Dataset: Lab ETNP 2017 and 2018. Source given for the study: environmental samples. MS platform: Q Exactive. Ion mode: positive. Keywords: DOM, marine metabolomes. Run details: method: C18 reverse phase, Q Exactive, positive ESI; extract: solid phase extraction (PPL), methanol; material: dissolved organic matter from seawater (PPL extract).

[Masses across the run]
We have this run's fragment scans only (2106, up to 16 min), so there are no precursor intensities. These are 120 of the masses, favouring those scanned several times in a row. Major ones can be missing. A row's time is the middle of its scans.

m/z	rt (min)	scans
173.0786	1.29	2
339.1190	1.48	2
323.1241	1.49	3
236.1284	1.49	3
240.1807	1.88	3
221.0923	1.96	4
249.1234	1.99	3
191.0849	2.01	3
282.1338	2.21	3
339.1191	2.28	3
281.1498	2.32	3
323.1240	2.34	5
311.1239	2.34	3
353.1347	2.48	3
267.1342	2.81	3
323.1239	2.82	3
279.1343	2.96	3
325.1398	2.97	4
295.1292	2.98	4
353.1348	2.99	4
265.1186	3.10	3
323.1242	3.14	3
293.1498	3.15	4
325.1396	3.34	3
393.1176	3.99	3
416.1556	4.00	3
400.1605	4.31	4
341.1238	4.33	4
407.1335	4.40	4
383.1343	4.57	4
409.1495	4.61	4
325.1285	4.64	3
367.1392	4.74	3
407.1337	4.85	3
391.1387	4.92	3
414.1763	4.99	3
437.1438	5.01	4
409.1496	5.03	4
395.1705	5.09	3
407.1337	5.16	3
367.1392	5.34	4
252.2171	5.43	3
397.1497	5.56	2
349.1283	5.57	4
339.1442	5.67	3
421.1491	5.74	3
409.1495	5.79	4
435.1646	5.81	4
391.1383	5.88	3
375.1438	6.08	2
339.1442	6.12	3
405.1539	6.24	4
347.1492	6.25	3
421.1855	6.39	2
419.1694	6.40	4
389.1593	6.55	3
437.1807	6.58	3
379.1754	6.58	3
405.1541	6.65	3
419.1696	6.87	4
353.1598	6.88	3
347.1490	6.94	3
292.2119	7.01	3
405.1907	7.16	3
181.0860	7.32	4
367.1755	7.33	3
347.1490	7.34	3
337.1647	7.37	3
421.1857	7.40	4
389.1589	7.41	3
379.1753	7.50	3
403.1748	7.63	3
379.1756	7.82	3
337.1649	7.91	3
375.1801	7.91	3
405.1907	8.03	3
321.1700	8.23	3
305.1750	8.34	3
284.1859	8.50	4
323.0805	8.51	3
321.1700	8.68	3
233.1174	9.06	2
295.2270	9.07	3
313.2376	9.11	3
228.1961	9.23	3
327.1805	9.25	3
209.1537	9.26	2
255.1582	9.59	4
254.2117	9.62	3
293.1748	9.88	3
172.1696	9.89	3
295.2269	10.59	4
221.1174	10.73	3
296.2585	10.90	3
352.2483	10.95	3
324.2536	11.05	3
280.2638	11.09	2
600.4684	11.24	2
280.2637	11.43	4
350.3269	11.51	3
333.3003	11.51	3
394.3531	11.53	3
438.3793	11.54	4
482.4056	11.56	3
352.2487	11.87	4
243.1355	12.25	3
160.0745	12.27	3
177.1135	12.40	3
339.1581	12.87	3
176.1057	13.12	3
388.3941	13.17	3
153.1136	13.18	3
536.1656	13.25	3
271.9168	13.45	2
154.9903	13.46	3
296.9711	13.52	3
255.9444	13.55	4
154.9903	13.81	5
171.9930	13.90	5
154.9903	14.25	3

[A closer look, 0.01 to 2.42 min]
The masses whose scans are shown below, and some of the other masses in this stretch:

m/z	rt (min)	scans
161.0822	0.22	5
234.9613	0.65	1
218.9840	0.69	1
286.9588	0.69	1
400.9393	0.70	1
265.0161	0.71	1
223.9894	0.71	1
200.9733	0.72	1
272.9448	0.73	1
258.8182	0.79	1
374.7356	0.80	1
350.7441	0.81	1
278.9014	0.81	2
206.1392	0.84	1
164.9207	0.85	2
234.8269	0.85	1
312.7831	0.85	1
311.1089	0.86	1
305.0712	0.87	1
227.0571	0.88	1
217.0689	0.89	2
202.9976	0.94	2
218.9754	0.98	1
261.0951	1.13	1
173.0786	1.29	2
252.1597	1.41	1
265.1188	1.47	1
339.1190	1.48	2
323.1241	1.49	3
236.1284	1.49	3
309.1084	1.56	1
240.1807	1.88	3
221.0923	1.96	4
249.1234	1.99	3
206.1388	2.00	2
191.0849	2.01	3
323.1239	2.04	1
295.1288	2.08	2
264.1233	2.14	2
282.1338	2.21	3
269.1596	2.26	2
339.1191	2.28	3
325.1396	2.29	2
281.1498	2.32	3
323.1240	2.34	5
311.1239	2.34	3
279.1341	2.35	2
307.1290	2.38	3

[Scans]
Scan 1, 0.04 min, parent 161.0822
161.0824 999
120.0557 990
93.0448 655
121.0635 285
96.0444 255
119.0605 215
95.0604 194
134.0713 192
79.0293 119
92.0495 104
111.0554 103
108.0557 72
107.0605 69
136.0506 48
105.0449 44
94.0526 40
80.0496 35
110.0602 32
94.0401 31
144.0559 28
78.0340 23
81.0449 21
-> Composition C8H9N4+; not identified further.
Peak formulas, by exact mass: 79.0293 C4H3N2+ (loss of C4H6N2); 92.0495 C6H6N+ (loss of C2H3N3); 93.0448 C5H5N2+ (loss of C3H4N2); 95.0604 C5H7N2+ (loss of C3H2N2); 105.0449 C6H5N2+ (loss of C2H4N2); 107.0605 C6H7N2+ (loss of C2H2N2); 108.0557 C5H6N3+ (loss of C3H3N); 119.0605 C7H7N2+ (loss of CH2N2); 120.0557 C6H6N3+ (loss of C2H3N); 121.0635 C6H7N3+•; 134.0713 C7H8N3+ (loss of HCN); 161.0824 C8H9N4+ precursor

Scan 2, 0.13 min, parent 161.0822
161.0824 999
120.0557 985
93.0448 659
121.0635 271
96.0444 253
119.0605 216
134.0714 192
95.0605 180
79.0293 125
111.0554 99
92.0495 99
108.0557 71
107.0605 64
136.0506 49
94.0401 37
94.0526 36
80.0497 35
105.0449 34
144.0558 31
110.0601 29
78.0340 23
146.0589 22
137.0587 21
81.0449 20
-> Composition C8H9N4+; not identified further.
Peak formulas, by exact mass: 79.0293 C4H3N2+ (loss of C4H6N2); 92.0495 C6H6N+ (loss of C2H3N3); 93.0448 C5H5N2+ (loss of C3H4N2); 95.0605 C5H7N2+ (loss of C3H2N2); 107.0605 C6H7N2+ (loss of C2H2N2); 108.0557 C5H6N3+ (loss of C3H3N); 119.0605 C7H7N2+ (loss of CH2N2); 120.0557 C6H6N3+ (loss of C2H3N); 121.0635 C6H7N3+•; 134.0714 C7H8N3+ (loss of HCN); 161.0824 C8H9N4+ precursor

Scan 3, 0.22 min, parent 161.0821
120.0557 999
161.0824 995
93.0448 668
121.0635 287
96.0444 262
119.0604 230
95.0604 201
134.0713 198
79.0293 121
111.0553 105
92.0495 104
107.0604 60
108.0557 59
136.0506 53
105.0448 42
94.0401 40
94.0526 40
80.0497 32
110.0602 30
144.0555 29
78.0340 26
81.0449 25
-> Composition C8H9N4+; not identified further.
Peak formulas, by exact mass: 79.0293 C4H3N2+ (loss of C4H6N2); 92.0495 C6H6N+ (loss of C2H3N3); 93.0448 C5H5N2+ (loss of C3H4N2); 94.0401 C4H4N3+ (loss of C4H5N); 95.0604 C5H7N2+ (loss of C3H2N2); 105.0448 C6H5N2+ (loss of C2H4N2); 107.0604 C6H7N2+ (loss of C2H2N2); 108.0557 C5H6N3+ (loss of C3H3N); 119.0604 C7H7N2+ (loss of CH2N2); 120.0557 C6H6N3+ (loss of C2H3N); 121.0635 C6H7N3+•; 134.0713 C7H8N3+ (loss of HCN); 161.0824 C8H9N4+ precursor

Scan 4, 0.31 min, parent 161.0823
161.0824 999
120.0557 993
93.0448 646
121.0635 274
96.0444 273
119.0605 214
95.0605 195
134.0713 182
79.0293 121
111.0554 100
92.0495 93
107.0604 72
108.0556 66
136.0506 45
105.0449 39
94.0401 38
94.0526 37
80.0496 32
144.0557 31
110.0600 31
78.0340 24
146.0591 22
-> Composition C8H9N4+; not identified further.
Peak formulas, by exact mass: 79.0293 C4H3N2+ (loss of C4H6N2); 92.0495 C6H6N+ (loss of C2H3N3); 93.0448 C5H5N2+ (loss of C3H4N2); 95.0605 C5H7N2+ (loss of C3H2N2); 107.0604 C6H7N2+ (loss of C2H2N2); 108.0556 C5H6N3+ (loss of C3H3N); 119.0605 C7H7N2+ (loss of CH2N2); 120.0557 C6H6N3+ (loss of C2H3N); 121.0635 C6H7N3+•; 134.0713 C7H8N3+ (loss of HCN); 161.0824 C8H9N4+ precursor

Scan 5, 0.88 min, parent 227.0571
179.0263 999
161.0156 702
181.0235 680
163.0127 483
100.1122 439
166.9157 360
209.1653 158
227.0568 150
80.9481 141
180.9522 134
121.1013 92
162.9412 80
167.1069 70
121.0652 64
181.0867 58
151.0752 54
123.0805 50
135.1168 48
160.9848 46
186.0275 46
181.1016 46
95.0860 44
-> Fragments with one fitting formula: 123.0805 C8H11O+, 121.0652 C8H9O+. Formula: undetermined. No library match.

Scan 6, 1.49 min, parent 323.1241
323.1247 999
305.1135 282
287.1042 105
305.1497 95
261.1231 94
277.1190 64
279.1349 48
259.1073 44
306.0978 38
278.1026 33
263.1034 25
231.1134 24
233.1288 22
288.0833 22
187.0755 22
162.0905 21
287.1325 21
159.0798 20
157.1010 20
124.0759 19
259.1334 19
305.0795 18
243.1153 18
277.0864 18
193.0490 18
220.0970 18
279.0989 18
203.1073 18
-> Composition C15H19N2O6+; not identified further.
Peak formulas, by exact mass: 124.0759 C7H10NO+ (loss of C8H9NO5); 157.1010 C12H13+ (loss of C3H6N2O6); 159.0798 C11H11O+ (loss of C4H8N2O5); 187.0755 C12H11O2+ (loss of C3H8N2O4); 193.0490 C10H9O4+ (loss of C5H10N2O2); 203.1073 C13H15O2+ (loss of C2H4N2O4); 220.0970 C12H14NO3+ (loss of C3H5NO3); 231.1134 C13H15N2O2+ (loss of C2H4O4); 233.1288 C13H17N2O2+ (loss of C2H2O4); 259.1073 C14H15N2O3+ (loss of CH2O2 + H2O); 261.1231 C14H17N2O3+ (loss of CH2O3); 263.1034 C13H15N2O4+ (loss of C2H4O2); 277.1190 C14H17N2O4+ (loss of CH2O2); 278.1026 C14H16NO5+ (loss of CH3NO); 279.1349 C14H19N2O4+ (loss of CO2); 305.1135 C15H17N2O5+ (loss of H2O); 306.0978 C15H16NO6+ (loss of NH3); 323.1247 C15H19N2O6+ precursor

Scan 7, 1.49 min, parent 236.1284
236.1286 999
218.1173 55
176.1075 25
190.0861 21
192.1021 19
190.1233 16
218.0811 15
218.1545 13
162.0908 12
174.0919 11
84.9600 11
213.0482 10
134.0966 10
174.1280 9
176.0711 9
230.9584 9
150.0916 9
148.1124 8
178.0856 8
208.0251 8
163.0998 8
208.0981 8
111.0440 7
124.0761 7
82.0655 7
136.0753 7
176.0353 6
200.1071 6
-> Composition C13H18NO3+; not identified further.
Peak formulas, by exact mass: 82.0655 C5H8N+ (loss of C8H10O3); 111.0440 C6H7O2+ (loss of C7H11NO); 124.0761 C7H10NO+ (loss of C6H8O2); 134.0966 C9H12N+ (loss of C4H6O3); 136.0753 C8H10NO+ (loss of C5H8O2); 148.1124 C10H14N+ (loss of C3H4O3); 150.0916 C9H12NO+ (loss of C4H6O2); 162.0908 C10H12NO+ (loss of C3H6O2); 163.0998 C10H13NO+•; 174.0919 C11H12NO+ (loss of C2H6O2); 174.1280 C12H16N+ (loss of CH2O3); 176.0711 C10H10NO2+ (loss of C3H8O); 176.1075 C11H14NO+ (loss of C2H4O2); 178.0856 C10H12NO2+ (loss of C3H6O); 190.0861 C11H12NO2+ (loss of C2H6O); 190.1233 C12H16NO+ (loss of CH2O2); 192.1021 C11H14NO2+ (loss of C2H4O); 200.1071 C13H14NO+ (loss of 2 H2O); 218.1173 C13H16NO2+ (loss of H2O); 236.1286 C13H18NO3+ precursor
Possible structures for C13H17NO3 [M+H]+ (probability): 0.16 Virosine B, O=C1C=C2CC3C(O)CC2(O1)C1CCCCN31; 0.04 O=C1C=C2CC(O)C3CC2(O1)C1CCCCN31; 0.03 O=C1C=C2C(O)CC3CC2(O1)C1CCCCN31; 0.77 something else

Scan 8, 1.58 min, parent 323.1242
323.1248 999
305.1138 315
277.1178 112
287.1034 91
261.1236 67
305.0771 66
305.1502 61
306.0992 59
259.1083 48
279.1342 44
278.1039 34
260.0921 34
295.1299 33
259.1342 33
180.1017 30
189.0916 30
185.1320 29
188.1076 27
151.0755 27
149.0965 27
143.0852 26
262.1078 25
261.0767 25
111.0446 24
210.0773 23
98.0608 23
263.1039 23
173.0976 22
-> Composition C15H19N2O6+; not identified further.
Peak formulas, by exact mass: 98.0608 C5H8NO+; 111.0446 C6H7O2+; 143.0852 C11H11+ (loss of C4H8N2O6); 149.0965 C10H13O+ (loss of C5H6N2O5); 151.0755 C9H11O2+ (loss of C6H8N2O4); 180.1017 C10H14NO2+ (loss of C5H5NO4); 185.1320 C14H17+ (loss of CH2N2O6); 188.1076 C12H14NO+ (loss of C3H5NO5); 189.0916 C12H13O2+ (loss of C3H6N2O4); 259.1083 C14H15N2O3+ (loss of CH2O2 + H2O); 260.0921 C14H14NO4+ (loss of CH5NO2); 261.0767 C14H13O5+ (loss of CH6N2O); 261.1236 C14H17N2O3+ (loss of CH2O3); 262.1078 C14H16NO4+ (loss of CH3NO2); 263.1039 C13H15N2O4+ (loss of C2H4O2); 277.1178 C14H17N2O4+ (loss of CH2O2); 279.1342 C14H19N2O4+ (loss of CO2); 287.1034 C15H15N2O4+ (loss of 2 H2O); 295.1299 C14H19N2O5+ (loss of CO); 305.1138 C15H17N2O5+ (loss of H2O); 323.1248 C15H19N2O6+ precursor

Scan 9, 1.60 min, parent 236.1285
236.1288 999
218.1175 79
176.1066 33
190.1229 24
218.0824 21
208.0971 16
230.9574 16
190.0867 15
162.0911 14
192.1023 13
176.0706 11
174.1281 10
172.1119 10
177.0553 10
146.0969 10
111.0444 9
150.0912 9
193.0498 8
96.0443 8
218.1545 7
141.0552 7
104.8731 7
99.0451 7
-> C13H18NO3+; most likely C13H17NO3 as [M+H]+. No structure assigned.
Peak formulas, by exact mass: 96.0443 C5H6NO+ (loss of C8H12O2); 99.0451 C5H7O2+ (loss of C8H11NO); 111.0444 C6H7O2+ (loss of C7H11NO); 141.0552 C7H9O3+ (loss of C6H9N); 146.0969 C10H12N+ (loss of C3H6O3); 150.0912 C9H12NO+ (loss of C4H6O2); 162.0911 C10H12NO+ (loss of C3H6O2); 172.1119 C12H14N+ (loss of CH2O2 + H2O); 174.1281 C12H16N+ (loss of CH2O3); 176.0706 C10H10NO2+ (loss of C3H8O); 176.1066 C11H14NO+ (loss of C2H4O2); 177.0553 C10H9O3+ (loss of C3H9N); 190.0867 C11H12NO2+ (loss of C2H6O); 190.1229 C12H16NO+ (loss of CH2O2); 192.1023 C11H14NO2+ (loss of C2H4O); 208.0971 C11H14NO3+ (loss of C2H4); 218.1175 C13H16NO2+ (loss of H2O); 236.1288 C13H18NO3+ precursor
Possible structures for C13H17NO3 [M+H]+ (probability): 0.16 Virosine B, O=C1C=C2CC3C(O)CC2(O1)C1CCCCN31; 0.04 O=C1C=C2CC(O)C3CC2(O1)C1CCCCN31; 0.03 O=C1C=C2C(O)CC3CC2(O1)C1CCCCN31; 0.77 something else

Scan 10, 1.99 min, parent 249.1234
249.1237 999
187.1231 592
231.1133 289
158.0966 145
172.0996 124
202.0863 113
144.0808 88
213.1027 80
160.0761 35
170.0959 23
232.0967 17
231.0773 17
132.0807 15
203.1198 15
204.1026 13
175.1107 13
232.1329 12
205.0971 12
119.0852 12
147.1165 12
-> Composition C13H17N2O3+; not identified further.
Peak formulas, by exact mass: 144.0808 C10H10N+ (loss of C3H7NO3); 158.0966 C11H12N+ (loss of C2H5NO3); 160.0761 C10H10NO+ (loss of C3H7NO2); 172.0996 C11H12N2+•; 187.1231 C12H15N2+ (loss of CH2O3); 202.0863 C12H12NO2+ (loss of CH5NO); 213.1027 C13H13N2O+ (loss of 2 H2O); 231.1133 C13H15N2O2+ (loss of H2O); 249.1237 C13H17N2O3+ precursor

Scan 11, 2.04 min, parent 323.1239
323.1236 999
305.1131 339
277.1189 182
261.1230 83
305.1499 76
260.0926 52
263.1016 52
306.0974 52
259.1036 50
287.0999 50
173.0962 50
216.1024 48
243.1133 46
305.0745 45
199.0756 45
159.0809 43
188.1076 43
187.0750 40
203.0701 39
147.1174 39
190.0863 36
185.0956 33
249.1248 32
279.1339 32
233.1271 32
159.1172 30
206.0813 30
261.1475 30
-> Composition C15H19N2O6+; not identified further.
Peak formulas, by exact mass: 147.1174 C11H15+ (loss of C4H4N2O6); 159.0809 C11H11O+ (loss of C4H8N2O5); 159.1172 C12H15+ (loss of C3H4N2O6); 173.0962 C12H13O+ (loss of C3H6N2O5); 185.0956 C13H13O+ (loss of C2H6N2O5); 187.0750 C12H11O2+ (loss of C3H8N2O4); 188.1076 C12H14NO+ (loss of C3H5NO5); 190.0863 C11H12NO2+ (loss of C4H7NO4); 199.0756 C13H11O2+ (loss of C2H8N2O4); 203.0701 C12H11O3+ (loss of C3H8N2O3); 206.0813 C11H12NO3+ (loss of C4H7NO3); 216.1024 C13H14NO2+ (loss of C2H5NO4); 243.1133 C14H15N2O2+ (loss of CH4O4); 260.0926 C14H14NO4+ (loss of CH5NO2); 261.1230 C14H17N2O3+ (loss of CH2O3); 277.1189 C14H17N2O4+ (loss of CH2O2); 279.1339 C14H19N2O4+ (loss of CO2); 305.1131 C15H17N2O5+ (loss of H2O); 306.0974 C15H16NO6+ (loss of NH3); 323.1236 C15H19N2O6+ precursor

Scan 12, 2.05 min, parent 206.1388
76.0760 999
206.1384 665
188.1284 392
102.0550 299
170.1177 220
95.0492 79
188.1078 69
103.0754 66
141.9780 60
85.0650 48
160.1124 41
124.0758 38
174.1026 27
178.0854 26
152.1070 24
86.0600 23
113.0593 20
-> [M+H]+, C9H19NO4, CC(C)(CO)C(O)C(=O)NCCCO, Dexpanthenol [level 2]. Compound class: Lipids and lipid-like molecules > Fatty Acyls.
Peak formulas, by exact mass: 76.0760 C3H10NO+ (loss of C6H10O3); 85.0650 C5H9O+ (loss of C4H11NO3); 86.0600 C4H8NO+ (loss of C5H12O3); 95.0492 C6H7O+; 102.0550 C4H8NO2+ (loss of C5H12O2); 103.0754 C5H11O2+ (loss of C4H9NO2); 113.0593 C6H9O2+; 124.0758 C7H10NO+; 152.1070 C9H14NO+ (loss of 3 H2O); 170.1177 C9H16NO2+ (loss of 2 H2O); 188.1284 C9H18NO3+ (loss of H2O); 206.1384 C9H20NO4+ precursor

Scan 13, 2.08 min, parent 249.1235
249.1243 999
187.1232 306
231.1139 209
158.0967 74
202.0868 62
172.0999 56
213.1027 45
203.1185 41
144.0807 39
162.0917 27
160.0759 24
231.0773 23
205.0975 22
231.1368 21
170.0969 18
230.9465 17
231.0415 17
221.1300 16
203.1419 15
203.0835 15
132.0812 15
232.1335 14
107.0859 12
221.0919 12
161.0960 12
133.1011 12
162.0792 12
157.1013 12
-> Composition C13H17N2O3+; not identified further.
Peak formulas, by exact mass: 107.0859 C8H11+ (loss of C5H6N2O3); 132.0812 C9H10N+ (loss of C4H7NO3); 144.0807 C10H10N+ (loss of C3H7NO3); 158.0967 C11H12N+ (loss of C2H5NO3); 160.0759 C10H10NO+ (loss of C3H7NO2); 162.0917 C10H12NO+ (loss of C3H5NO2); 170.0969 C12H12N+ (loss of CH5NO3); 172.0999 C11H12N2+•; 187.1232 C12H15N2+ (loss of CH2O3); 202.0868 C12H12NO2+ (loss of CH5NO); 203.1185 C12H15N2O+ (loss of CH2O2); 205.0975 C11H13N2O2+ (loss of C2H4O); 213.1027 C13H13N2O+ (loss of 2 H2O); 231.1139 C13H15N2O2+ (loss of H2O); 249.1243 C13H17N2O3+ precursor

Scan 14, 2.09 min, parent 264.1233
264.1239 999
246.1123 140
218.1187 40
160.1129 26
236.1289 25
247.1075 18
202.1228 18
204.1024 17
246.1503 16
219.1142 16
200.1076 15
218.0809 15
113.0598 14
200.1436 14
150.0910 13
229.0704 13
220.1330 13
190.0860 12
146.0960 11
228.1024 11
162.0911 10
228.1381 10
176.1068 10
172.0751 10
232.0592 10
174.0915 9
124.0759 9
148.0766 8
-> Composition C14H18NO4+; not identified further.
Peak formulas, by exact mass: 113.0598 C6H9O2+ (loss of C8H9NO2); 124.0759 C7H10NO+ (loss of C7H8O3); 146.0960 C10H12N+ (loss of C4H6O4); 148.0766 C9H10NO+ (loss of C5H8O3); 150.0910 C9H12NO+ (loss of C5H6O3); 160.1129 C11H14N+ (loss of C3H4O4); 162.0911 C10H12NO+ (loss of C4H6O3); 172.0751 C11H10NO+ (loss of C3H8O3); 174.0915 C11H12NO+ (loss of C3H6O3); 176.1068 C11H14NO+ (loss of C3H4O3); 190.0860 C11H12NO2+ (loss of C3H6O2); 200.1076 C13H14NO+ (loss of CH2O2 + H2O); 202.1228 C13H16NO+ (loss of CH2O3); 204.1024 C12H14NO2+ (loss of C2H4O2); 218.0809 C12H12NO3+ (loss of C2H6O); 218.1187 C13H16NO2+ (loss of CH2O2); 220.1330 C13H18NO2+ (loss of CO2); 228.1024 C14H14NO2+ (loss of 2 H2O); 236.1289 C13H18NO3+ (loss of CO); 246.1123 C14H16NO3+ (loss of H2O); 264.1239 C14H18NO4+ precursor

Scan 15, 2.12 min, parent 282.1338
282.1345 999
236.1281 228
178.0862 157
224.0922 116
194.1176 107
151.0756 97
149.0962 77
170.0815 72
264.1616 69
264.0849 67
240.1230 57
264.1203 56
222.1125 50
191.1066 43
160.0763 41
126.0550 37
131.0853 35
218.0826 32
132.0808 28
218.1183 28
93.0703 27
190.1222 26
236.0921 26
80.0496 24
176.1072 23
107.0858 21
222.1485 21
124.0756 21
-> C14H20NO5+; most likely C14H19NO5 as [M+H]+. No structure assigned. Likely class: Carboxylic acids and derivatives.
Peak formulas, by exact mass: 80.0496 C5H6N+; 93.0703 C7H9+ (loss of C7H11NO5); 107.0858 C8H11+ (loss of C6H9NO5); 124.0756 C7H10NO+ (loss of C7H10O4); 126.0550 C6H8NO2+ (loss of C8H12O3); 131.0853 C10H11+ (loss of C4H9NO5); 132.0808 C9H10N+ (loss of C5H10O5); 149.0962 C10H13O+ (loss of C4H7NO4); 151.0756 C9H11O2+ (loss of C5H9NO3); 160.0763 C10H10NO+ (loss of C4H10O4); 170.0815 C8H12NO3+ (loss of C6H8O2); 176.1072 C11H14NO+ (loss of C3H6O4); 178.0862 C10H12NO2+ (loss of C4H8O3); 190.1222 C12H16NO+ (loss of C2H4O4); 191.1066 C12H15O2+ (loss of C2H5NO3); 194.1176 C11H16NO2+ (loss of C3H4O3); 218.1183 C13H16NO2+ (loss of CH2O2 + H2O); 222.1125 C12H16NO3+ (loss of C2H4O2); 224.0922 C11H14NO4+ (loss of C3H6O); 236.0921 C12H14NO4+ (loss of C2H6O); 236.1281 C13H18NO3+ (loss of CH2O2); 240.1230 C12H18NO4+ (loss of C2H2O); 282.1345 C14H20NO5+ precursor
Possible structures for C14H19NO5 [M+H]+ (probability): 0.22 CC(=O)C=CC=C(C)C1CNC(C(=O)O)C1CC(=O)O (in silico); 0.78 something else

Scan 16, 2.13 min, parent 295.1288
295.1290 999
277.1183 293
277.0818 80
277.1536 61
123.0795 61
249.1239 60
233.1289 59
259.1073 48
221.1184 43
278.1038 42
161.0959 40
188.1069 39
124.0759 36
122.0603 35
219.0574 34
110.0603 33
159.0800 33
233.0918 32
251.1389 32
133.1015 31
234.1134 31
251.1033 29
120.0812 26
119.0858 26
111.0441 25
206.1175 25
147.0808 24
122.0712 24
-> C14H19N2O5+; most likely C14H18N2O5 as [M+H]+. No structure assigned.
Peak formulas, by exact mass: 110.0603 C6H8NO+ (loss of C8H11NO4); 111.0441 C6H7O2+ (loss of C8H12N2O3); 119.0858 C9H11+ (loss of C5H8N2O5); 120.0812 C8H10N+ (loss of C6H9NO5); 122.0603 C7H8NO+ (loss of C7H11NO4); 124.0759 C7H10NO+ (loss of C7H9NO4); 133.1015 C10H13+ (loss of C4H6N2O5); 147.0808 C10H11O+ (loss of C4H8N2O4); 159.0800 C11H11O+ (loss of C3H8N2O4); 161.0959 C11H13O+ (loss of C3H6N2O4); 188.1069 C12H14NO+ (loss of C2H5NO4); 206.1175 C12H16NO2+ (loss of C2H3NO3); 221.1184 C13H17O3+ (loss of CH2N2O2); 233.0918 C12H13N2O3+ (loss of C2H6O2); 233.1289 C13H17N2O2+ (loss of CH2O3); 234.1134 C13H16NO3+ (loss of CH3NO2); 249.1239 C13H17N2O3+ (loss of CH2O2); 251.1033 C12H15N2O4+ (loss of C2H4O); 251.1389 C13H19N2O3+ (loss of CO2); 259.1073 C14H15N2O3+ (loss of 2 H2O); 277.1183 C14H17N2O4+ (loss of H2O); 295.1290 C14H19N2O5+ precursor
Possible structures for C14H18N2O5 [M+H]+ (probability): 0.14 NC(=O)CCC(NC(Cc1ccccc1)C(=O)O)C(=O)O; 0.05 Glutamylphenylalanine, NC(CCC(=O)NC(Cc1ccccc1)C(=O)O)C(=O)O; 0.03 CC(O)C1C(=O)N2C(C(=O)O)=C(C3CNC(=O)C3)C(C)C12; 0.78 something else

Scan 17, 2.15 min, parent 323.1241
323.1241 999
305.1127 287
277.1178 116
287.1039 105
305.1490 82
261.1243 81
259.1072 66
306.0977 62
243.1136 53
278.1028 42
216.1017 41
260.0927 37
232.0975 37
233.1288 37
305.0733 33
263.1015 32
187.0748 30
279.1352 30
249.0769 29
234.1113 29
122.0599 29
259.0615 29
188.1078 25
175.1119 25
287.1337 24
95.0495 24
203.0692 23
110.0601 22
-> Composition C15H19N2O6+; not identified further.
Peak formulas, by exact mass: 95.0495 C6H7O+; 110.0601 C6H8NO+; 122.0599 C7H8NO+; 175.1119 C12H15O+ (loss of C3H4N2O5); 187.0748 C12H11O2+ (loss of C3H8N2O4); 188.1078 C12H14NO+ (loss of C3H5NO5); 216.1017 C13H14NO2+ (loss of C2H5NO4); 232.0975 C13H14NO3+ (loss of C2H5NO3); 233.1288 C13H17N2O2+ (loss of C2H2O4); 243.1136 C14H15N2O2+ (loss of CH4O4); 249.0769 C13H13O5+ (loss of C2H6N2O); 259.1072 C14H15N2O3+ (loss of CH2O2 + H2O); 260.0927 C14H14NO4+ (loss of CH5NO2); 261.1243 C14H17N2O3+ (loss of CH2O3); 277.1178 C14H17N2O4+ (loss of CH2O2); 278.1028 C14H16NO5+ (loss of CH3NO); 279.1352 C14H19N2O4+ (loss of CO2); 305.1127 C15H17N2O5+ (loss of H2O); 306.0977 C15H16NO6+ (loss of NH3); 323.1241 C15H19N2O6+ precursor

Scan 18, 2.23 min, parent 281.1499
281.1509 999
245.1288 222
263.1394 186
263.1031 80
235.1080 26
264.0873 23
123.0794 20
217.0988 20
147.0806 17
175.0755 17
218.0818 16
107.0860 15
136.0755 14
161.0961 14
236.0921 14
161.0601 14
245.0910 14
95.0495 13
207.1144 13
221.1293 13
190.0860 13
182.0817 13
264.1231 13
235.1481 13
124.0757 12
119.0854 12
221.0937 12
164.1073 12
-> Composition C14H21N2O4+; not identified further.
Peak formulas, by exact mass: 95.0495 C6H7O+ (loss of C8H14N2O3); 107.0860 C8H11+ (loss of C6H10N2O4); 119.0854 C9H11+ (loss of C5H10N2O4); 124.0757 C7H10NO+ (loss of C7H11NO3); 136.0755 C8H10NO+ (loss of C6H11NO3); 147.0806 C10H11O+ (loss of C4H10N2O3); 161.0601 C10H9O2+ (loss of C4H12N2O2); 161.0961 C11H13O+ (loss of C3H8N2O3); 164.1073 C10H14NO+ (loss of C4H7NO3); 175.0755 C11H11O2+ (loss of C3H10N2O2); 182.0817 C9H12NO3+ (loss of C5H9NO); 190.0860 C11H12NO2+ (loss of C3H9NO2); 218.0818 C12H12NO3+; 221.1293 C12H17N2O2+ (loss of C2H4O2); 235.1080 C12H15N2O3+ (loss of C2H6O); 236.0921 C12H14NO4+ (loss of C2H7N); 245.1288 C14H17N2O2+ (loss of 2 H2O); 263.1394 C14H19N2O3+ (loss of H2O); 264.1231 C14H18NO4+ (loss of NH3); 281.1509 C14H21N2O4+ precursor
Possible structures for C14H20N2O4 [M+H]+ (probability): 0.15 NCCCC(NC(Cc1ccccc1)C(=O)O)C(=O)O; 0.09 2,5-bis(propylamino)terephthalic acid, CCCNc1cc(C(=O)O)c(NCCC)cc1C(=O)O; 0.76 something else

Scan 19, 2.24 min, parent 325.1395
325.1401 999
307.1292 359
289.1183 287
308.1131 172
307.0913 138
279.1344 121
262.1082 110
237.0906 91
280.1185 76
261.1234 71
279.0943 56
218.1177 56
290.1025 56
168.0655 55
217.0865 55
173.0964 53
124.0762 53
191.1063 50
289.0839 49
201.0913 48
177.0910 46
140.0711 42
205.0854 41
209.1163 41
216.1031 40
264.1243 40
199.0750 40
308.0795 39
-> C15H21N2O6+; most likely C15H20N2O6 as [M+H]+. No structure assigned.
Peak formulas, by exact mass: 124.0762 C7H10NO+; 140.0711 C7H10NO2+ (loss of C8H11NO4); 168.0655 C8H10NO3+ (loss of C7H11NO3); 173.0964 C12H13O+ (loss of C3H8N2O5); 177.0910 C11H13O2+ (loss of C4H8N2O4); 191.1063 C12H15O2+ (loss of C3H6N2O4); 199.0750 C13H11O2+; 201.0913 C13H13O2+ (loss of C2H8N2O4); 205.0854 C12H13O3+ (loss of C3H8N2O3); 216.1031 C13H14NO2+ (loss of C2H7NO4); 217.0865 C13H13O3+ (loss of C2H8N2O3); 218.1177 C13H16NO2+ (loss of C2H5NO4); 261.1234 C14H17N2O3+ (loss of CH2O2 + H2O); 262.1082 C14H16NO4+ (loss of CH5NO2); 264.1243 C14H18NO4+ (loss of CH3NO2); 279.1344 C14H19N2O4+ (loss of CH2O2); 280.1185 C14H18NO5+ (loss of CH3NO); 289.1183 C15H17N2O4+ (loss of 2 H2O); 290.1025 C15H16NO5+ (loss of H2O + NH3); 307.1292 C15H19N2O5+ (loss of H2O); 308.1131 C15H18NO6+ (loss of NH3); 325.1401 C15H21N2O6+ precursor

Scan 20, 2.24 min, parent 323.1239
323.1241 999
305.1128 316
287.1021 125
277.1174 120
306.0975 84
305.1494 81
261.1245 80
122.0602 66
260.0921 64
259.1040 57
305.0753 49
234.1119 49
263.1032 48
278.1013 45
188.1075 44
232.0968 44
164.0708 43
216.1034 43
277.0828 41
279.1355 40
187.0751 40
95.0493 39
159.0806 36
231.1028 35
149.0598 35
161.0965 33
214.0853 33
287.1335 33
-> Composition C15H19N2O6+; not identified further.
Peak formulas, by exact mass: 95.0493 C6H7O+; 122.0602 C7H8NO+; 149.0598 C9H9O2+ (loss of C6H10N2O4); 159.0806 C11H11O+ (loss of C4H8N2O5); 161.0965 C11H13O+ (loss of C4H6N2O5); 164.0708 C9H10NO2+ (loss of C6H9NO4); 187.0751 C12H11O2+ (loss of C3H8N2O4); 188.1075 C12H14NO+ (loss of C3H5NO5); 231.1028 C14H15O3+ (loss of CH4N2O3); 232.0968 C13H14NO3+ (loss of C2H5NO3); 234.1119 C13H16NO3+ (loss of C2H3NO3); 260.0921 C14H14NO4+ (loss of CH5NO2); 261.1245 C14H17N2O3+ (loss of CH2O3); 263.1032 C13H15N2O4+ (loss of C2H4O2); 277.0828 C13H13N2O5+ (loss of C2H6O); 287.1021 C15H15N2O4+ (loss of 2 H2O); 305.1128 C15H17N2O5+ (loss of H2O); 306.0975 C15H16NO6+ (loss of NH3); 323.1241 C15H19N2O6+ precursor

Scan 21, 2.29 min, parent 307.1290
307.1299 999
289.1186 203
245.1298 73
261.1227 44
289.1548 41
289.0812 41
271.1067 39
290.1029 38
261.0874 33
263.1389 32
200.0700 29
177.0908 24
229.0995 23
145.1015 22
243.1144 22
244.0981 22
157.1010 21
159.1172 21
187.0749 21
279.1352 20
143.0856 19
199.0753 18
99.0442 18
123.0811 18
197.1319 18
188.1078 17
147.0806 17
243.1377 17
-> Composition C15H19N2O5+; not identified further.
Peak formulas, by exact mass: 99.0442 C5H7O2+; 123.0811 C8H11O+ (loss of C7H8N2O4); 143.0856 C11H11+ (loss of C4H8N2O5); 145.1015 C11H13+ (loss of C4H6N2O5); 147.0806 C10H11O+ (loss of C5H8N2O4); 157.1010 C12H13+ (loss of C3H6N2O5); 159.1172 C12H15+ (loss of C3H4N2O5); 177.0908 C11H13O2+ (loss of C4H6N2O3); 187.0749 C12H11O2+ (loss of C3H8N2O3); 188.1078 C12H14NO+ (loss of C3H5NO4); 199.0753 C13H11O2+ (loss of C2H8N2O3); 200.0700 C12H10NO2+ (loss of C3H9NO3); 261.0874 C13H13N2O4+ (loss of C2H6O); 261.1227 C14H17N2O3+ (loss of CH2O2); 263.1389 C14H19N2O3+ (loss of CO2); 289.1186 C15H17N2O4+ (loss of H2O); 290.1029 C15H16NO5+ (loss of NH3); 307.1299 C15H19N2O5+ precursor

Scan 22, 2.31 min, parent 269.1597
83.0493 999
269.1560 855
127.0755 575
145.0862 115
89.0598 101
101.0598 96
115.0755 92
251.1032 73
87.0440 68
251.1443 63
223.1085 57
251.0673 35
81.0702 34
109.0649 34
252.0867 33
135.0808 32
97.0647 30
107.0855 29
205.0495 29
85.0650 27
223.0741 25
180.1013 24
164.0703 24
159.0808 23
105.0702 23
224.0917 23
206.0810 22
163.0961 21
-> Candidate ion formulas, none certain: C11H25O7+ 0.77. If right, neutral C11H24O7, [M+H]+. If C11H25O7+: fragment formulas: 145.0862 C7H13O3+, 127.0755 C7H11O2+, 115.0755 C6H11O2+, 101.0598 C5H9O2+, 89.0598 C4H9O2+, 87.0440 C4H7O2+, 83.0493 C5H7O+. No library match.

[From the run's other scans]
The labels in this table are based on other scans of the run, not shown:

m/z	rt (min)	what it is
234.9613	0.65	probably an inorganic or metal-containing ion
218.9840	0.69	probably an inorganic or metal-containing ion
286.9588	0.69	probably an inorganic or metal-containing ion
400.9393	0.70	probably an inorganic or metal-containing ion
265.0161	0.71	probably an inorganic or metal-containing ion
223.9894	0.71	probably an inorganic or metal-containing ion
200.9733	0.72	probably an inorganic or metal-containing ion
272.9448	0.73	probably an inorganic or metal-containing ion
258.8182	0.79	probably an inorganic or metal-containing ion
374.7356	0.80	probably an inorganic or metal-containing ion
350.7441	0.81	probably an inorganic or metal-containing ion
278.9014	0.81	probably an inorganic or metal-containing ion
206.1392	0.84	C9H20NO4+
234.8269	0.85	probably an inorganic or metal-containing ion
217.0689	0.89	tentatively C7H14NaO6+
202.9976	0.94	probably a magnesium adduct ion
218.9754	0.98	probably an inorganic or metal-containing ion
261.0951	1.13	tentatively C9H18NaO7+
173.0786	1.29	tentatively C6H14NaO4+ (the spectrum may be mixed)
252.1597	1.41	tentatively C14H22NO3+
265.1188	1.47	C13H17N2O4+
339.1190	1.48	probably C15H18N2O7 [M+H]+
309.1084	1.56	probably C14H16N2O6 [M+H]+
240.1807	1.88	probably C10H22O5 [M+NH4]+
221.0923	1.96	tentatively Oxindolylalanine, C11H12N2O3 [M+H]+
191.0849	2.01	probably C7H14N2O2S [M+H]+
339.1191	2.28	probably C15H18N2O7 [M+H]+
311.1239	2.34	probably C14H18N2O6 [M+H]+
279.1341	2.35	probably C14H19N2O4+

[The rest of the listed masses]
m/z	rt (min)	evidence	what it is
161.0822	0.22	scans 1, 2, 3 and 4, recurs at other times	C8H9N4+ (perhaps background, or a peak's tail)
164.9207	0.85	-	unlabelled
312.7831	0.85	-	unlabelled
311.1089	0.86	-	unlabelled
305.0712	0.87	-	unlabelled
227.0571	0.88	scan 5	unlabelled
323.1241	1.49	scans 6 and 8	C15H19N2O6+
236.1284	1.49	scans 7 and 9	probably C13H17NO3 [M+H]+
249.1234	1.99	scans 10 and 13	C13H17N2O3+
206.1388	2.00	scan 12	putatively Dexpanthenol, C9H19NO4 [M+H]+
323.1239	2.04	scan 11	C15H19N2O6+
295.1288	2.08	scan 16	probably C14H18N2O5 [M+H]+
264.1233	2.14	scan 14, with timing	probably [M+H-H2O]+ of the molecule that gives 282.1338 (C14H19NO5)
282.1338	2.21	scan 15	probably C14H19NO5 [M+H]+
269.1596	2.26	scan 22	unlabelled
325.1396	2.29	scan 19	probably C15H20N2O6 [M+H]+
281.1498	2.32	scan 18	C14H21N2O4+
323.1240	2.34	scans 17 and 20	C15H19N2O6+
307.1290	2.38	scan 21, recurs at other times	C15H19N2O5+ (perhaps background, or a peak's tail)

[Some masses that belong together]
- At 2.21 min, 2 masses probably come from one molecule, C14H19NO5: 282.1338 [M+H]+ and 264.1233 [M+H-H2O]+.